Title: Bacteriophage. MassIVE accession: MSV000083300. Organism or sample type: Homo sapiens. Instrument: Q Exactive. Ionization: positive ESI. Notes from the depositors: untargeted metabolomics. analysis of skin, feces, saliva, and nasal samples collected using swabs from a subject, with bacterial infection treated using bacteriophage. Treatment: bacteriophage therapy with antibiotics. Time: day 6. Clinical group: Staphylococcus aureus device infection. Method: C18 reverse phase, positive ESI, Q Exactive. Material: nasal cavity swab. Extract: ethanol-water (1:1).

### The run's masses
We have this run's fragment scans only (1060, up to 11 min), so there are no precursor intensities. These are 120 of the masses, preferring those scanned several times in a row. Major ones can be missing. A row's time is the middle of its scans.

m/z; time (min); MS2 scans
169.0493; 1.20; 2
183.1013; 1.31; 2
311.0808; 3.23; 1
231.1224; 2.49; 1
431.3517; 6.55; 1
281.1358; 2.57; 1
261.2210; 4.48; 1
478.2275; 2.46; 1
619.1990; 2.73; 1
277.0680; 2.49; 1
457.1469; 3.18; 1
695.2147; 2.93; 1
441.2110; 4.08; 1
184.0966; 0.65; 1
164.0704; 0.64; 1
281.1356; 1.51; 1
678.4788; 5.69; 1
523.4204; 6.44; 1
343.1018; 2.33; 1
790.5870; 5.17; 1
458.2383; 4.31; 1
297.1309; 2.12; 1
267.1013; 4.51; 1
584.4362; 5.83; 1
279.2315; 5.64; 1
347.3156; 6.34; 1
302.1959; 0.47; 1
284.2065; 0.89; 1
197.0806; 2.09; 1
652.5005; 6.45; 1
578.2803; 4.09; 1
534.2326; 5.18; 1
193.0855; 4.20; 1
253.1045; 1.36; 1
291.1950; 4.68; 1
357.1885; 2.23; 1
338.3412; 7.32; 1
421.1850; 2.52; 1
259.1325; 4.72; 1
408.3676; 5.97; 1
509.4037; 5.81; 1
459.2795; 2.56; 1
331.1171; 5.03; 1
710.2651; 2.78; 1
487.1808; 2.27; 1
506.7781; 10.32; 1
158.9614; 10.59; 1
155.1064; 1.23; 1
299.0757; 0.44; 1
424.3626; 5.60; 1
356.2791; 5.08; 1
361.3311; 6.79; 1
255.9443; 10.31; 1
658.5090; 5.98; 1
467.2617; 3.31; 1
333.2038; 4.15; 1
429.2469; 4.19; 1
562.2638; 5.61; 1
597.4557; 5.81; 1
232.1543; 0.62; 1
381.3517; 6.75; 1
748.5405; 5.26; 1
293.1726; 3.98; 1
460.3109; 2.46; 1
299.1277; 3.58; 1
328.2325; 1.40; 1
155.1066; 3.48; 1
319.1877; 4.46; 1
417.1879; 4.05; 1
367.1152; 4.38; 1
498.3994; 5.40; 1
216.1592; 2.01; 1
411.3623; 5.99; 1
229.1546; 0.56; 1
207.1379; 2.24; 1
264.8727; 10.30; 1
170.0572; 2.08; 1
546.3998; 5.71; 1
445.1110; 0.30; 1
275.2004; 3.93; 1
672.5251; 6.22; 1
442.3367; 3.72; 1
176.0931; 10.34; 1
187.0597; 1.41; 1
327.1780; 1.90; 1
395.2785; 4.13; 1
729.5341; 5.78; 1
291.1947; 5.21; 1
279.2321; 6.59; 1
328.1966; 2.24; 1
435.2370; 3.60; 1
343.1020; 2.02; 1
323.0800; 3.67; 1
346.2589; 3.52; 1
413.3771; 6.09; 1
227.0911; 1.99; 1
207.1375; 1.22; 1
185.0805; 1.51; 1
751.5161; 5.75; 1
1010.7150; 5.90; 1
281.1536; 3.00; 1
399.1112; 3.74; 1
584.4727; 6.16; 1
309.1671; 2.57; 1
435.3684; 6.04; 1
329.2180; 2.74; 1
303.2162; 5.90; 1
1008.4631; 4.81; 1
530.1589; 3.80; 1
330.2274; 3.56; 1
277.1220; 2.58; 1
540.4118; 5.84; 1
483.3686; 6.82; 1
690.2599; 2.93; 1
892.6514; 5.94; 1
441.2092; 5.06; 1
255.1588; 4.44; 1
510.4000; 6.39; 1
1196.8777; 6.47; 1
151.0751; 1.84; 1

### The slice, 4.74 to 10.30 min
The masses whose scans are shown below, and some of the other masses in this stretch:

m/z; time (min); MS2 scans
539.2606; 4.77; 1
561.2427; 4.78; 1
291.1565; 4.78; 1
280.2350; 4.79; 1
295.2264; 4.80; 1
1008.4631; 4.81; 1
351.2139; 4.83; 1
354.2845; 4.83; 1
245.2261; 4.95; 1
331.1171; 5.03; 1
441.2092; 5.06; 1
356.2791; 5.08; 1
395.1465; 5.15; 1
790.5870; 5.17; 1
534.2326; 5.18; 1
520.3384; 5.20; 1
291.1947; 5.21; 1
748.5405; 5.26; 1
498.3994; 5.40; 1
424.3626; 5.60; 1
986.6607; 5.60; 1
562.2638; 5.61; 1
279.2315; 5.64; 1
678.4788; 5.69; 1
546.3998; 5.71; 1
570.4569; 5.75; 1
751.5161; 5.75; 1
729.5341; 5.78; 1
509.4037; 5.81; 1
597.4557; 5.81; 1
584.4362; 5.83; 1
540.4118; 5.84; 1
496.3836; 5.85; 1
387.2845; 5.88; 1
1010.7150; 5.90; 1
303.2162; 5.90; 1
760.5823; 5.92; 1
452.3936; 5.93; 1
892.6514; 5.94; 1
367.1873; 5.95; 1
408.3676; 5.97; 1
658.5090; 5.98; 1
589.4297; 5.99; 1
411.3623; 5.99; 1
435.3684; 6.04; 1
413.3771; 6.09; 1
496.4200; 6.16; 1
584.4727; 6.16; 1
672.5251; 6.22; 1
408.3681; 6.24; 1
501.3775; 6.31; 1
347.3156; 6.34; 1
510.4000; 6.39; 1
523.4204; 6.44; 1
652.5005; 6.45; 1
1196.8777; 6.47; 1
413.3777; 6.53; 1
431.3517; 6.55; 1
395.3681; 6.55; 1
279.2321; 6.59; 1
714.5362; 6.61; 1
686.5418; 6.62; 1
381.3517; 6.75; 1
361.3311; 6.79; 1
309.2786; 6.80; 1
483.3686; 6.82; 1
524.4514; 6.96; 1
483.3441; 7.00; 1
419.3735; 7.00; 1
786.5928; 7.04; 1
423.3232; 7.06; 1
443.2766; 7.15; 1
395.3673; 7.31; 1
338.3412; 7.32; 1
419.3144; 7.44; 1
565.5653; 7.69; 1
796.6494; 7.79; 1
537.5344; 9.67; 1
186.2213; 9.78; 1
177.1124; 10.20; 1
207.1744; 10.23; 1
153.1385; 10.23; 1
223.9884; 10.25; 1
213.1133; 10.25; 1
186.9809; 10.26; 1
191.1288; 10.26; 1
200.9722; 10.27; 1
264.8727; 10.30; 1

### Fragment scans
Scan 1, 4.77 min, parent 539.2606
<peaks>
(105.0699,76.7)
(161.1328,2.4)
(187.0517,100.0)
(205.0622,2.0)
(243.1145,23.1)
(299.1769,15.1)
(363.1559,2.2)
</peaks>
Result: Small ions: 105.0699 C8H9+. Ranked ion formulas (unconfirmed): C29H40NaO8+ 0.52; C24H44O11P+ 0.44. If right, neutral C29H40O8, [M+Na]+.

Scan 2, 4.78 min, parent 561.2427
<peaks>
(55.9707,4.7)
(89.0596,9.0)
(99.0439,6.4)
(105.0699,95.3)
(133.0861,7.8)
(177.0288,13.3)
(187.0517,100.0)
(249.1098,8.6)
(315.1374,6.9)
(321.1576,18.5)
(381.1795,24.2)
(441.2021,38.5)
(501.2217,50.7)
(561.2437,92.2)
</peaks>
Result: Losses from the precursor: C2H4O2 to 501.2217, C6H12O6 to 381.1795. Small ions: 133.0861 C6H13O3+, 105.0699 C8H9+, 99.0439 C5H7O2+, 89.0596 C4H9O2+.

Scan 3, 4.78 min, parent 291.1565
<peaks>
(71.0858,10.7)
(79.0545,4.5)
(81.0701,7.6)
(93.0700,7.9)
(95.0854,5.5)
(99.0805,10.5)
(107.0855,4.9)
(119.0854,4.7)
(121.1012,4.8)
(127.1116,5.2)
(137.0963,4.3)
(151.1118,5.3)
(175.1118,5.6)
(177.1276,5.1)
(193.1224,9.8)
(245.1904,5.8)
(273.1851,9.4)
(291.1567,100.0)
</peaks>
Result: Ion C15H24NaO4+, likely [M+Na]+ of C15H24O4; structure open. Estimated probability 0.88.
Peak formulas, by exact mass:
291.1567 C15H24NaO4+ precursor
193.1224 C12H17O2+ (loss of C3H7NaO2)
177.1276 C12H17O+
175.1118 C12H15O+
151.1118 C10H15O+
137.0963 C9H13O+
127.1116 C8H15O+
121.1012 C9H13+
119.0854 C9H11+
107.0855 C8H11+
99.0805 C6H11O+
95.0854 C7H11+
93.0700 C7H9+
81.0701 C6H9+
79.0545 C6H7+
71.0858 C5H11+

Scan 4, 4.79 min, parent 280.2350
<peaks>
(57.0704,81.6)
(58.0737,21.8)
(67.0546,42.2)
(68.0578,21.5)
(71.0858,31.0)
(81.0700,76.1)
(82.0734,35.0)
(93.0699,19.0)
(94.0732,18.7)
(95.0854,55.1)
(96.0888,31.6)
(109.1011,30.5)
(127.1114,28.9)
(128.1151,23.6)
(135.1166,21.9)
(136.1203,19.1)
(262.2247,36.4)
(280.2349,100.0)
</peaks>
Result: Composition C18H31O2+; not identified further. Estimated probability 0.98. Class: Fatty Acyls. The selected precursor is its M+1 isotope peak.

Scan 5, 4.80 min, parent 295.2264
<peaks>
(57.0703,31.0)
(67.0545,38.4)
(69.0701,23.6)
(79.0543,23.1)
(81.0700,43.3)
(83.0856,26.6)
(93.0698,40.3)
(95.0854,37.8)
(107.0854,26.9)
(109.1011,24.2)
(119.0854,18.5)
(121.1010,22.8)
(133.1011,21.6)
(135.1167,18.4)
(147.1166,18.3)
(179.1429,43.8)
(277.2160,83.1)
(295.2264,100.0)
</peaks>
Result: Ion C18H31O3+, likely [M+H]+ of C18H30O3; structure open. Estimated probability 0.98.
Peak formulas, by exact mass:
295.2264 C18H31O3+ precursor
277.2160 C18H29O2+ (loss of H2O)
179.1429 C12H19O+
147.1166 C11H15+
135.1167 C10H15+
133.1011 C10H13+
121.1010 C9H13+
119.0854 C9H11+
109.1011 C8H13+
107.0854 C8H11+
95.0854 C7H11+
93.0698 C7H9+
83.0856 C6H11+
81.0700 C6H9+
79.0543 C6H7+
69.0701 C5H9+
67.0545 C5H7+
57.0703 C4H9+

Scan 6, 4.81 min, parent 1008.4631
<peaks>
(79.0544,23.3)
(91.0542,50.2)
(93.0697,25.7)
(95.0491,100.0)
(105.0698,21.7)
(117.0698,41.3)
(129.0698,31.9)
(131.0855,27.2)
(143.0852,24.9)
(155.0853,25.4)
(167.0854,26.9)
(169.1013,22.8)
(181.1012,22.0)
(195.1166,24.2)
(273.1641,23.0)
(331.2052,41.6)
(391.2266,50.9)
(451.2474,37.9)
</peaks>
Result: Small ions: 169.1013 C13H13+, 155.0853 C12H11+, 143.0852 C11H11+, 131.0855 C10H11+, 129.0698 C10H9+, 117.0698 C9H9+, 105.0698 C8H9+, 95.0491 C6H7O+, 93.0697 C7H9+, 91.0542 C7H7+, 79.0544 C6H7+.

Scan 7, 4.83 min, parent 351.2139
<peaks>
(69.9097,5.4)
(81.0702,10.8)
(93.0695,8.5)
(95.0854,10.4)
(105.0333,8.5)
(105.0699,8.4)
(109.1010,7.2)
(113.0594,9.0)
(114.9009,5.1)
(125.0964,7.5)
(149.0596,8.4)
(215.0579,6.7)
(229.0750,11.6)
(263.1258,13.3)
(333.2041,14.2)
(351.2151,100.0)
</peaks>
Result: Ion C18H32NaO5+, likely [M+Na]+ of C18H32O5; structure open. A better scan would help confirm this. Estimated probability 0.85.
Peak formulas, by exact mass:
351.2151 C18H32NaO5+ precursor
333.2041 C18H30NaO4+ (loss of H2O)
263.1258 C13H20NaO4+ (loss of C5H12O)
149.0596 C9H9O2+
125.0964 C8H13O+
113.0594 C6H9O2+
109.1010 C8H13+
105.0699 C8H9+
105.0333 C7H5O+
95.0854 C7H11+
93.0695 C7H9+
81.0702 C6H9+

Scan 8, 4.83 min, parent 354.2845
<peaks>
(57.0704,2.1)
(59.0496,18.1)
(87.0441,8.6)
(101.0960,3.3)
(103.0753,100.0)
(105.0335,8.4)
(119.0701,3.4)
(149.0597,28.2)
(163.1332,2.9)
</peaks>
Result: Best ion formula, uncertain: C17H40NO6+. Estimated probability 0.64.
Peak formulas, by exact mass:
105.0335 C7H5O+
103.0753 C5H11O2+
87.0441 C4H7O2+
59.0496 C3H7O+
Ranked candidates for C17H36O6 [M+NH4]+:
CCCCOCCOCCOCOCCOCCOCCCC 0.34
not listed 0.66

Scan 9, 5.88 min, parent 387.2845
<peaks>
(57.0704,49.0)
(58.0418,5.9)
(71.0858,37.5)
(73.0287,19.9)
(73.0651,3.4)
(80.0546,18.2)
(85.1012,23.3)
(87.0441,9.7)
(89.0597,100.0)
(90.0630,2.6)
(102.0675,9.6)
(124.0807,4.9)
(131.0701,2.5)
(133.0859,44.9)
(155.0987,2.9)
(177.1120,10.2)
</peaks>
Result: Small ions: 133.0859 C6H13O3+, 89.0597 C4H9O2+, 87.0441 C4H7O2+, 85.1012 C6H13+, 73.0287 C3H5O2+, 71.0858 C5H11+, 57.0704 C4H9+.

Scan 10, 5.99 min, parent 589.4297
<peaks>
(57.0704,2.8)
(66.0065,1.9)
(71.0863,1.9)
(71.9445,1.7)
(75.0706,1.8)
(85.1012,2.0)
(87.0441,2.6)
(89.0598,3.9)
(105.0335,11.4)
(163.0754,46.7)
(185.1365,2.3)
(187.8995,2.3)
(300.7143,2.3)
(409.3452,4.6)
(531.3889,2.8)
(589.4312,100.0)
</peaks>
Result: Ion C30H62NaO9+, likely [M+Na]+ of C30H62O9; structure open. Another ion of the same compound would help confirm this. Estimated probability 0.74.
Peak formulas, by exact mass:
589.4312 C30H62NaO9+ precursor
163.0754 C10H11O2+
105.0335 C7H5O+
89.0598 C4H9O2+
87.0441 C4H7O2+
85.1012 C6H13+
71.0863 C5H11+
57.0704 C4H9+

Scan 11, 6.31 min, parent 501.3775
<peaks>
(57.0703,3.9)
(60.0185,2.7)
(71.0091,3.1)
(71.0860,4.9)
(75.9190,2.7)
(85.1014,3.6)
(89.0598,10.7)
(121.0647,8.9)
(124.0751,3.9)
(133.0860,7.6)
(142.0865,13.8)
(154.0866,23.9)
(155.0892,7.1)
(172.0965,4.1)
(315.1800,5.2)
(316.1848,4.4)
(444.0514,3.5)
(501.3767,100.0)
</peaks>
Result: Small ions: 172.0965 C8H14NO3+, 154.0866 C8H12NO2+, 142.0865 C7H12NO2+, 133.0860 C6H13O3+, 121.0647 C8H9O+, 89.0598 C4H9O2+, 85.1014 C6H13+, 57.0703 C4H9+.

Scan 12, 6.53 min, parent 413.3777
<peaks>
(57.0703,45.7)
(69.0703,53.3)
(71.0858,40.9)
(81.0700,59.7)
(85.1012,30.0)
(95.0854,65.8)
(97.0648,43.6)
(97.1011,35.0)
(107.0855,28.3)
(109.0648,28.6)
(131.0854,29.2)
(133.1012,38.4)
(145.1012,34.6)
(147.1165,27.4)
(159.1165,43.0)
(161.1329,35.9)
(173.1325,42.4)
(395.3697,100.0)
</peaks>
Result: Composition C29H49O+; not identified further. Estimated probability 0.99.
Peak formulas, by exact mass:
173.1325 C13H17+
161.1329 C12H17+
159.1165 C12H15+
147.1165 C11H15+
145.1012 C11H13+
133.1012 C10H13+
131.0854 C10H11+
109.0648 C7H9O+
107.0855 C8H11+
97.1011 C7H13+
97.0648 C6H9O+
95.0854 C7H11+
85.1012 C6H13+
81.0700 C6H9+
71.0858 C5H11+
69.0703 C5H9+
57.0703 C4H9+
Ranked candidates for C29H52O3 [M+H-2H2O]+:
CCC(CCC(C)C1CCC2C3CC(O)C4(O)CC(O)CCC4(C)C3CCC12C)C(C)C 0.06
CCC(CCC(C)C1CCC2C3C(O)CC4(O)CC(O)CCC4(C)C3CCC12C)C(C)C 0.04
not listed 0.90

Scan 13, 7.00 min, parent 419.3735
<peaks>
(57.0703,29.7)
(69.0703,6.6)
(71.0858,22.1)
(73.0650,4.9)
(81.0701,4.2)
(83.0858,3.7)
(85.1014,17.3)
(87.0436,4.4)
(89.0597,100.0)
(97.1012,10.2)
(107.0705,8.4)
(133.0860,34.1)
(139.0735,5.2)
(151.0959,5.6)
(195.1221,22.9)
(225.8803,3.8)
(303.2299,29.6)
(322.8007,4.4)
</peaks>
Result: Tentatively 2-[2-[2-(2-hexadecoxyethoxy)ethoxy]ethoxy]ethanol, CCCCCCCCCCCCCCCCOCCOCCOCCOCCO or a related isomer (C24H50O5, [M+H]+). Estimated probability 0.64.
Peak formulas, by exact mass:
195.1221 C8H19O5+
151.0959 C6H15O4+
107.0705 C4H11O3+
97.1012 C7H13+
87.0436 C4H7O2+
85.1014 C6H13+
81.0701 C6H9+
73.0650 C4H9O+
71.0858 C5H11+
69.0703 C5H9+
57.0703 C4H9+

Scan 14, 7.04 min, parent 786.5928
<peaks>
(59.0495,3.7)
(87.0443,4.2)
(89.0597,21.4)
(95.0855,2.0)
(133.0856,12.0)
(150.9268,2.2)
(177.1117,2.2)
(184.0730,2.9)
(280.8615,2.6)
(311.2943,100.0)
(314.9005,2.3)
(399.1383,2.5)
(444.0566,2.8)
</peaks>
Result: Tentatively CCCCCCCCCCCCCCCCCC(=O)OCCOCCOCCOCCOCCOCCOCCOCCOCCOCCOCCO or a related isomer (C40H80O13, [M+NH4]+). Estimated probability 0.67.
Peak formulas, by exact mass:
311.2943 C20H39O2+
133.0856 C6H13O3+
89.0597 C4H9O2+
87.0443 C4H7O2+

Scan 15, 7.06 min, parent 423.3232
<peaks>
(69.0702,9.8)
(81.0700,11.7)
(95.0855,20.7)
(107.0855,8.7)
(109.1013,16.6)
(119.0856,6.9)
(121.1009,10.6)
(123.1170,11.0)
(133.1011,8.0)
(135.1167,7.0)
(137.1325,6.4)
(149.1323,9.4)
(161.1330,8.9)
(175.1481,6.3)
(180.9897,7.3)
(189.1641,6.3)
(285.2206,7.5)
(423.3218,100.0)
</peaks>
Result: Ion C27H44NaO2+, likely [M+Na]+ of C27H44O2; structure open. Estimated probability 0.71.
Peak formulas, by exact mass:
423.3218 C27H44NaO2+ precursor
285.2206 C20H29O+
189.1641 C14H21+
175.1481 C13H19+
161.1330 C12H17+
149.1323 C11H17+
137.1325 C10H17+
135.1167 C10H15+
133.1011 C10H13+
123.1170 C9H15+
121.1009 C9H13+
119.0856 C9H11+
109.1013 C8H13+
107.0855 C8H11+
95.0855 C7H11+
81.0700 C6H9+
69.0702 C5H9+
Ranked candidates for C27H44O2 [M+Na]+:
alfacalcidol, C=C1C(=CC=C2CCCC3(C)C2CCC3C(C)CCCC(C)C)CC(O)CC1O 0.27
Calcidiol, C=C1CCC(O)CC1=CC=C1CCCC2(C)C1CCC2C(C)CCCC(C)(C)O 0.17
7-Oxocholesterol, CC(C)CCCC(C)C1CCC2C3C(=O)C=C4CC(O)CCC4(C)C3CCC12C 0.04
C=C1CCC(O)CC1=CC=C1CCCC2(C)C1CCC2C(C)CCC(O)C(C)C 0.04
22-Hydroxyvitamin D3, C=C1CCC(O)CC1=CC=C1CCCC2(C)C1CCC2C(C)C(O)CCC(C)C 0.03
not listed 0.45

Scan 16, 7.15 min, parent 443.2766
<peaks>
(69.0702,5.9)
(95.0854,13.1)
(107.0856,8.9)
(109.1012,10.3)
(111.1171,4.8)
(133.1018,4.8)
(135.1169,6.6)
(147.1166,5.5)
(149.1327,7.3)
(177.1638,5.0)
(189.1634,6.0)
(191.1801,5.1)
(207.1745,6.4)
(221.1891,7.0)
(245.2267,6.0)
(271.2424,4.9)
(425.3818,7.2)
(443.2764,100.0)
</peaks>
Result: Ion C25H40NaO5+, likely [M+Na]+ of C25H40O5; structure open. Estimated probability 0.82.
Peak formulas, by exact mass:
443.2764 C25H40NaO5+ precursor
271.2424 C20H31+
245.2267 C18H29+
221.1891 C15H25O+
207.1745 C14H23O+
191.1801 C14H23+
189.1634 C14H21+
177.1638 C13H21+
149.1327 C11H17+
147.1166 C11H15+
135.1169 C10H15+
133.1018 C10H13+
111.1171 C8H15+
109.1012 C8H13+
107.0856 C8H11+
95.0854 C7H11+
69.0702 C5H9+

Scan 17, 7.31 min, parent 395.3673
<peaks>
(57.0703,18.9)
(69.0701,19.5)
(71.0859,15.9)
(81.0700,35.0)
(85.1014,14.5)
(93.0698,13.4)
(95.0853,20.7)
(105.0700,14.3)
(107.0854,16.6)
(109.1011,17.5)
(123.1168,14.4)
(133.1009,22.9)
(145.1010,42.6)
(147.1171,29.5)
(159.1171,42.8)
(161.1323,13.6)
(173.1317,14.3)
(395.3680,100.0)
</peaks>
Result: Ion C29H47+, likely [M+H-2H2O]+ of C29H50O2; structure open. Estimated probability 0.86. Class: Steroids and steroid derivatives.
Peak formulas, by exact mass:
395.3680 C29H47+ precursor
173.1317 C13H17+
161.1323 C12H17+
159.1171 C12H15+
147.1171 C11H15+
145.1010 C11H13+
133.1009 C10H13+
123.1168 C9H15+
109.1011 C8H13+
107.0854 C8H11+
105.0700 C8H9+
95.0853 C7H11+
93.0698 C7H9+
85.1014 C6H13+
81.0700 C6H9+
71.0859 C5H11+
69.0701 C5H9+
57.0703 C4H9+

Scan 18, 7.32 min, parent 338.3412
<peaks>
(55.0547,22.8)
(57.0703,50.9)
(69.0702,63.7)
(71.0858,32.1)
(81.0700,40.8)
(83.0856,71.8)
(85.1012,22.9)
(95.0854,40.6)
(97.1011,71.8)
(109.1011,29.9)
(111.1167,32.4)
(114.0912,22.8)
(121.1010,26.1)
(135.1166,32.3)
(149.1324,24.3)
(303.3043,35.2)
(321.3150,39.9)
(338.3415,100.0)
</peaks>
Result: Ion C22H44NO+, likely [M+H]+ of C22H43NO; structure open. Estimated probability 0.95. Class: Fatty Acyls.
Peak formulas, by exact mass:
338.3415 C22H44NO+ precursor
321.3150 C22H41O+ (loss of NH3)
303.3043 C22H39+ (loss of H2O + NH3)
149.1324 C11H17+
135.1166 C10H15+
121.1010 C9H13+
114.0912 C6H12NO+
111.1167 C8H15+
109.1011 C8H13+
97.1011 C7H13+
95.0854 C7H11+
85.1012 C6H13+
83.0856 C6H11+
81.0700 C6H9+
71.0858 C5H11+
69.0702 C5H9+
57.0703 C4H9+
55.0547 C4H7+

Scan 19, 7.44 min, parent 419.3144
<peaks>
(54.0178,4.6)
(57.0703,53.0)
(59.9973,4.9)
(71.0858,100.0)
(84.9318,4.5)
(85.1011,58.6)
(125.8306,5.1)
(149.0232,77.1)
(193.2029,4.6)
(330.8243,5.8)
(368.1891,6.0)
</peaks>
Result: Ranked ion formulas (unconfirmed): C26H43O4+ 0.66. If right, neutral C26H42O4, [M+H]+. Under C26H43O4+: fragment formulas: 149.0232 C8H5O3+, 85.1011 C6H13+, 71.0858 C5H11+, 57.0703 C4H9+. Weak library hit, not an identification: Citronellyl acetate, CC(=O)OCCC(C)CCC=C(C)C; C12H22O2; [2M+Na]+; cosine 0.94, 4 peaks.

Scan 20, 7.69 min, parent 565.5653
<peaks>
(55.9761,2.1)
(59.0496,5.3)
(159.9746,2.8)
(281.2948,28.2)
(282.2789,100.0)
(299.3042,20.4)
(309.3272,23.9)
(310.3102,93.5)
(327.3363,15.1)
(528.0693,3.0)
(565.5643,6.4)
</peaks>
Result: Likely N-[2-(hexadecanoylamino)ethyl]octadecanamide, CCCCCCCCCCCCCCCCCC(=O)NCCNC(=O)CCCCCCCCCCCCCCC or a close isomer (C36H72N2O2, [M+H]+). Estimated probability 0.73.
Peak formulas, by exact mass:
565.5643 C36H73N2O2+ precursor
327.3363 C20H43N2O+
310.3102 C20H40NO+
309.3272 C20H41N2+
282.2789 C18H36NO+
281.2948 C18H37N2+
59.0496 C3H7O+

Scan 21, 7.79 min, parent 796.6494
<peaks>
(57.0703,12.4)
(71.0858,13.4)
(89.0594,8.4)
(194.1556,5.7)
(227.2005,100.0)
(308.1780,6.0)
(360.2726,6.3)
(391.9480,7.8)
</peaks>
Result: Likely CCCCCCCCCCCCCOCCOCCOCCOCCOCCOCCOCCOCCOCCOC(=O)CCCCCCCCCCC or a close isomer (C43H86O11, [M+NH4]+). Estimated probability 0.74. Class: Fatty Acyls.
Peak formulas, by exact mass:
227.2005 C14H27O2+
71.0858 C5H11+
57.0703 C4H9+

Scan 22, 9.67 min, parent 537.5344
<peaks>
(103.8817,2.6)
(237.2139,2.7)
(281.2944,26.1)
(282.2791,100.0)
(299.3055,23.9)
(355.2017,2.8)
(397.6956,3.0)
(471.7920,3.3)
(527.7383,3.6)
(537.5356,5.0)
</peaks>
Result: Likely N-[2-(hexadecanoylamino)ethyl]hexadecanamide, CCCCCCCCCCCCCCCC(=O)NCCNC(=O)CCCCCCCCCCCCCCC or a close isomer (C34H68N2O2, [M+H]+). Estimated probability 0.72.
Peak formulas, by exact mass:
537.5356 C34H69N2O2+ precursor
299.3055 C18H39N2O+
282.2791 C18H36NO+
281.2944 C18H37N2+

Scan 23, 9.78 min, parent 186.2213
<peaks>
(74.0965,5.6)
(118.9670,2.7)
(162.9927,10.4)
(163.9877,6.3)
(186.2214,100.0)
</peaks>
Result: Composition C12H28N+; not identified further.

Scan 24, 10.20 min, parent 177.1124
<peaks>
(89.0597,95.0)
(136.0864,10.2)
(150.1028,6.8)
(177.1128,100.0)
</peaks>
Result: Best ion formula, uncertain: C8H17O4+. A better scan would help confirm this. Estimated probability 0.80.
Peak formulas, by exact mass:
177.1128 C8H17O4+ precursor
89.0597 C4H9O2+ (loss of C4H8O2)

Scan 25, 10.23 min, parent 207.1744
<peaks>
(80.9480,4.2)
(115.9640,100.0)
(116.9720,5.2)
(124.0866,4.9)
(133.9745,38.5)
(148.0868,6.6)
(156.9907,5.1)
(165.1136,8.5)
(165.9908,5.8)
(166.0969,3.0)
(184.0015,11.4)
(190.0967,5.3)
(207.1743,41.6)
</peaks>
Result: Best ion formula, uncertain: C14H23O+. The call may need more than this one scan. Some main peaks are unassigned, so the spectrum may be mixed.

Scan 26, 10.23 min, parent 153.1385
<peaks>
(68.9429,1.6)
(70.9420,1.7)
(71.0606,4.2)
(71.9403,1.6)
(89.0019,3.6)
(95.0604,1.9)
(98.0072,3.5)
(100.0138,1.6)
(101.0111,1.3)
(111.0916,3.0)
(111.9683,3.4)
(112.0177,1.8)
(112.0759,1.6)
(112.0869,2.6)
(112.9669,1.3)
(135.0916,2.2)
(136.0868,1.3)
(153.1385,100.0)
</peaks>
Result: Composition C9H17N2+; not identified further. A better scan would help confirm this.

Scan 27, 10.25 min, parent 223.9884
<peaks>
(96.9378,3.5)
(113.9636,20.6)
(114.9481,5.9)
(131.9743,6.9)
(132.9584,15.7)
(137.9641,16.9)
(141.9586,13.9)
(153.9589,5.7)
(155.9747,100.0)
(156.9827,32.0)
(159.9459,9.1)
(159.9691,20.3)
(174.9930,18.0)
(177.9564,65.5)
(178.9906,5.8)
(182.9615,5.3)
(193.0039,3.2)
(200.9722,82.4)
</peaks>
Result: Reads as inorganic or metal-containing ion. Estimated probability 0.80.

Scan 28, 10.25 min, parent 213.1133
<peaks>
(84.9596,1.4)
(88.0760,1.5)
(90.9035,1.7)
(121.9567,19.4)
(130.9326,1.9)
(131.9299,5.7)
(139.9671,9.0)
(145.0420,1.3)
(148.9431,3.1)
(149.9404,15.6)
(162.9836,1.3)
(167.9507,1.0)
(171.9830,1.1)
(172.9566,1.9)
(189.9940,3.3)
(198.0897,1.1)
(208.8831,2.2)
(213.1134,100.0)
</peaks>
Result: Reads as inorganic or metal-containing ion. Estimated probability 0.80.

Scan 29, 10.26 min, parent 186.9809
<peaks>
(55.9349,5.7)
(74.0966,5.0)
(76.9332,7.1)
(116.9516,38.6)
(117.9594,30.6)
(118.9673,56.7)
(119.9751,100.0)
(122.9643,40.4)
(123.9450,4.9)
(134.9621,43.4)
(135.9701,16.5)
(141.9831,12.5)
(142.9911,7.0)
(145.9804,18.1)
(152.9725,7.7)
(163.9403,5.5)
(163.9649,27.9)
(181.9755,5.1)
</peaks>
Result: Reads as inorganic or metal-containing ion. Estimated probability 0.80.

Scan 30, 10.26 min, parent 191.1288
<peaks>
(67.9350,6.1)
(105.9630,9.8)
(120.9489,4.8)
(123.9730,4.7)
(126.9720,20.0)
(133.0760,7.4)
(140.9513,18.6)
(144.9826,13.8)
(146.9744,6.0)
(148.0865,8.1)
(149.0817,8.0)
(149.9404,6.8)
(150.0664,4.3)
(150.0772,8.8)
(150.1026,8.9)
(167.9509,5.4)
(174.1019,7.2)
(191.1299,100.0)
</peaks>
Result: Composition C10H15N4+; not identified further. A better scan would help confirm this.

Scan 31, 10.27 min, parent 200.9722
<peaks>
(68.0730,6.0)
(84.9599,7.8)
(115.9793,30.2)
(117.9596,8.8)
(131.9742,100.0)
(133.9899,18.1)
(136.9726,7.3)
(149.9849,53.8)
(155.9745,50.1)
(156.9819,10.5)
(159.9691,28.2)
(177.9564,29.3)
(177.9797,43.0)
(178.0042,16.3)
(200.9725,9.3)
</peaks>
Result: Reads as inorganic or metal-containing ion. Estimated probability 0.80.

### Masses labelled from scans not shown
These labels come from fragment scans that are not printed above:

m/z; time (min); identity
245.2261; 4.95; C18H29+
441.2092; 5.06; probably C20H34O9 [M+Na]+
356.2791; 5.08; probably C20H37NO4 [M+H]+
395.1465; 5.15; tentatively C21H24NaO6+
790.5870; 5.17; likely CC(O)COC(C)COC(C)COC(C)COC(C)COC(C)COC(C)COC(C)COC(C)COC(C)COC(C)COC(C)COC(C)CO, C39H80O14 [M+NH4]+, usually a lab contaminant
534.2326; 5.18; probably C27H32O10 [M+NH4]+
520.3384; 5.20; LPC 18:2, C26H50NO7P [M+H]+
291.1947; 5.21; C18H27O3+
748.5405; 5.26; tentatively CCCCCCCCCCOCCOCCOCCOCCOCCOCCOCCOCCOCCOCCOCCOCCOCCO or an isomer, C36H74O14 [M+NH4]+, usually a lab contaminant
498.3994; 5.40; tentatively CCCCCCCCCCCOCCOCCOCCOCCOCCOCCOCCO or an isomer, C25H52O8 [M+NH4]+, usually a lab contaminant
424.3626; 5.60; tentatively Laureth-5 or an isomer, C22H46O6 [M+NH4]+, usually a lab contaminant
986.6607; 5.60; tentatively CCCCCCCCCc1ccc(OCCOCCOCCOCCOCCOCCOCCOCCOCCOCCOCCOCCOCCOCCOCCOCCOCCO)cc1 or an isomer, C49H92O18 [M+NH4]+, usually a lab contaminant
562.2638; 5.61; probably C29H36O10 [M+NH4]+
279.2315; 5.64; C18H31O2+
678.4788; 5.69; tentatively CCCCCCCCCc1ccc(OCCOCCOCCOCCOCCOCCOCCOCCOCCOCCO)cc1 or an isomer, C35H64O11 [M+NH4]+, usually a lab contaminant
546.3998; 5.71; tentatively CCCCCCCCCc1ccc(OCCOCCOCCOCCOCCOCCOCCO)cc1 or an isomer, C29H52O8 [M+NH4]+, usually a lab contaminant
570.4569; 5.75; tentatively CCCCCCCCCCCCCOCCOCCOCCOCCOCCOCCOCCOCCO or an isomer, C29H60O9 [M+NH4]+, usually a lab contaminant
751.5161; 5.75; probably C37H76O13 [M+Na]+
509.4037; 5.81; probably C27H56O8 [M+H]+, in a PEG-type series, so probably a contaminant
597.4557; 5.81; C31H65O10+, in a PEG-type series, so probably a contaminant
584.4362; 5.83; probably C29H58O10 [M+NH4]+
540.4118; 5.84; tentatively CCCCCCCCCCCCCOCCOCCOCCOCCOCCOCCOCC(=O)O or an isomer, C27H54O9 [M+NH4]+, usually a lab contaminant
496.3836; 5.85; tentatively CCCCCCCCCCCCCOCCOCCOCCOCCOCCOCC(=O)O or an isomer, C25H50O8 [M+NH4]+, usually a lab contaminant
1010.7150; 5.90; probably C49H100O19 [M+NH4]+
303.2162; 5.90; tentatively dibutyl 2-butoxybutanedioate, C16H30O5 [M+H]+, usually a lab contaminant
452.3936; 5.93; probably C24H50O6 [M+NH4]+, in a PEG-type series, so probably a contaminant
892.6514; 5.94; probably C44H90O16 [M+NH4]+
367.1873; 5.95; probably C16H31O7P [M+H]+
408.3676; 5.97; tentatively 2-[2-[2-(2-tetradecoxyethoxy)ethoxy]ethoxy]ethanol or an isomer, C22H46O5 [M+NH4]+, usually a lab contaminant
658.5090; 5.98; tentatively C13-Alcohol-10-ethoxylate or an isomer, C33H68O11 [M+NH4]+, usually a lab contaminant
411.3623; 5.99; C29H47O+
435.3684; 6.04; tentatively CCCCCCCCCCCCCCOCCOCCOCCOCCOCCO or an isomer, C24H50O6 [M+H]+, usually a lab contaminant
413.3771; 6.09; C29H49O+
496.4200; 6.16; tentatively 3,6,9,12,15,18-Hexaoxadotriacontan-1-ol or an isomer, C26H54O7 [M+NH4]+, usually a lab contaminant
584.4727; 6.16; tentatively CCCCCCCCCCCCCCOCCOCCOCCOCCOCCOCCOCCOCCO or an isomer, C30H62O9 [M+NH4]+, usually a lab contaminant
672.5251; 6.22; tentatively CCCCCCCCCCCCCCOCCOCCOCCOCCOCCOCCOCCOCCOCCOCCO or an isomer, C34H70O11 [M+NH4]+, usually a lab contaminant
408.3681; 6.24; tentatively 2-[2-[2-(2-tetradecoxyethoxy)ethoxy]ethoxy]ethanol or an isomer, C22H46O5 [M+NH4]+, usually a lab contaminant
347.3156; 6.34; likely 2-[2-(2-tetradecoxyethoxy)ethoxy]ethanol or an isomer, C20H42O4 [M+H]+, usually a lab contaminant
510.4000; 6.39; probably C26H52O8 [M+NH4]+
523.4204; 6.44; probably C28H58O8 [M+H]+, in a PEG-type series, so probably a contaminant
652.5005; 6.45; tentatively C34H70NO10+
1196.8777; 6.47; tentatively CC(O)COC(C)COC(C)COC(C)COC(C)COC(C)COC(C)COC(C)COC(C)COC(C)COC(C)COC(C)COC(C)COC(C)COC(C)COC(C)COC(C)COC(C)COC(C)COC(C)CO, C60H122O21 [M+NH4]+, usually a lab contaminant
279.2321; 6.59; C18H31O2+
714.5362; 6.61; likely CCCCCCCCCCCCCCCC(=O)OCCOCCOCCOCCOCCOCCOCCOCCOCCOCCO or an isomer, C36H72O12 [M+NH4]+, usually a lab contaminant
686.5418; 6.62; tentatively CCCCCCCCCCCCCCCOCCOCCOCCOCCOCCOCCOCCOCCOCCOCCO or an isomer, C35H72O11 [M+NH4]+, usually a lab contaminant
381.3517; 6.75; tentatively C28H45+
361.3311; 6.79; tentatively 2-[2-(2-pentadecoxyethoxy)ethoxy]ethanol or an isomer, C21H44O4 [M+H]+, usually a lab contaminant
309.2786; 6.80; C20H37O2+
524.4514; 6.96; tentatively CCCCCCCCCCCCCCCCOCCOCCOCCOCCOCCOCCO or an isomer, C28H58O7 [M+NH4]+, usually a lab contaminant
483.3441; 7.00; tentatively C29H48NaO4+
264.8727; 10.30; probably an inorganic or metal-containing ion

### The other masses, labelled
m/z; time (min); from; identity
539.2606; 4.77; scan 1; no label
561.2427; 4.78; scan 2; no label
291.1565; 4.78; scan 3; probably C15H24O4 [M+Na]+
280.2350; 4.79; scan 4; perhaps an isotope peak of C18H31O2+
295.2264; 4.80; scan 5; probably C18H30O3 [M+H]+
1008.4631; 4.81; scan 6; no label
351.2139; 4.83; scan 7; probably C18H32O5 [M+Na]+
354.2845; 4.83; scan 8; tentatively C17H40NO6+
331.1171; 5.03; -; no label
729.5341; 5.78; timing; probably [M+H]+ of the molecule that gives 751.5161 (C37H76O13)
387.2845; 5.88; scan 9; no label
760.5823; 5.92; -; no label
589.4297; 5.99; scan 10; probably C30H62O9 [M+Na]+
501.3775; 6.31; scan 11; no label
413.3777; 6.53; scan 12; C29H49O+
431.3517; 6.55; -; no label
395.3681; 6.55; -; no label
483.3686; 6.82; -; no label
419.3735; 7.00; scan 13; tentatively 2-[2-[2-(2-hexadecoxyethoxy)ethoxy]ethoxy]ethanol or an isomer, C24H50O5 [M+H]+, usually a lab contaminant
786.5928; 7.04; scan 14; tentatively CCCCCCCCCCCCCCCCCC(=O)OCCOCCOCCOCCOCCOCCOCCOCCOCCOCCOCCO or an isomer, C40H80O13 [M+NH4]+, usually a lab contaminant
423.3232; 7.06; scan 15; probably C27H44O2 [M+Na]+
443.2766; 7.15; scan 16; probably C25H40O5 [M+Na]+
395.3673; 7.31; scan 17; probably C29H50O2 [M+H-2H2O]+
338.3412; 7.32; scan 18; probably C22H43NO [M+H]+
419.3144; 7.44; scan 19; no label
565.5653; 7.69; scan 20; likely N-[2-(hexadecanoylamino)ethyl]octadecanamide or an isomer, C36H72N2O2 [M+H]+, usually a lab contaminant
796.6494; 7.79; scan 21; likely CCCCCCCCCCCCCOCCOCCOCCOCCOCCOCCOCCOCCOCCOC(=O)CCCCCCCCCCC or an isomer, C43H86O11 [M+NH4]+, usually a lab contaminant
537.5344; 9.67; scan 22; likely N-[2-(hexadecanoylamino)ethyl]hexadecanamide or an isomer, C34H68N2O2 [M+H]+, usually a lab contaminant
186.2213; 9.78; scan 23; probably C12H28N+
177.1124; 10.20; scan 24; tentatively C8H17O4+
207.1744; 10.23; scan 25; tentatively C14H23O+ (the spectrum may be mixed)
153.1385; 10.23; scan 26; probably C9H17N2+
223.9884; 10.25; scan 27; probably an inorganic or metal-containing ion
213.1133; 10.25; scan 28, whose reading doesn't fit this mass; no label
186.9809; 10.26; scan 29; probably an inorganic or metal-containing ion
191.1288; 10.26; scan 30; probably C10H15N4+
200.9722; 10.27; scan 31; probably an inorganic or metal-containing ion

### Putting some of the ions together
- At 5.75 min, 2 masses probably come from one molecule, C37H76O13: 751.5161 [M+Na]+ and 729.5341 [M+H]+.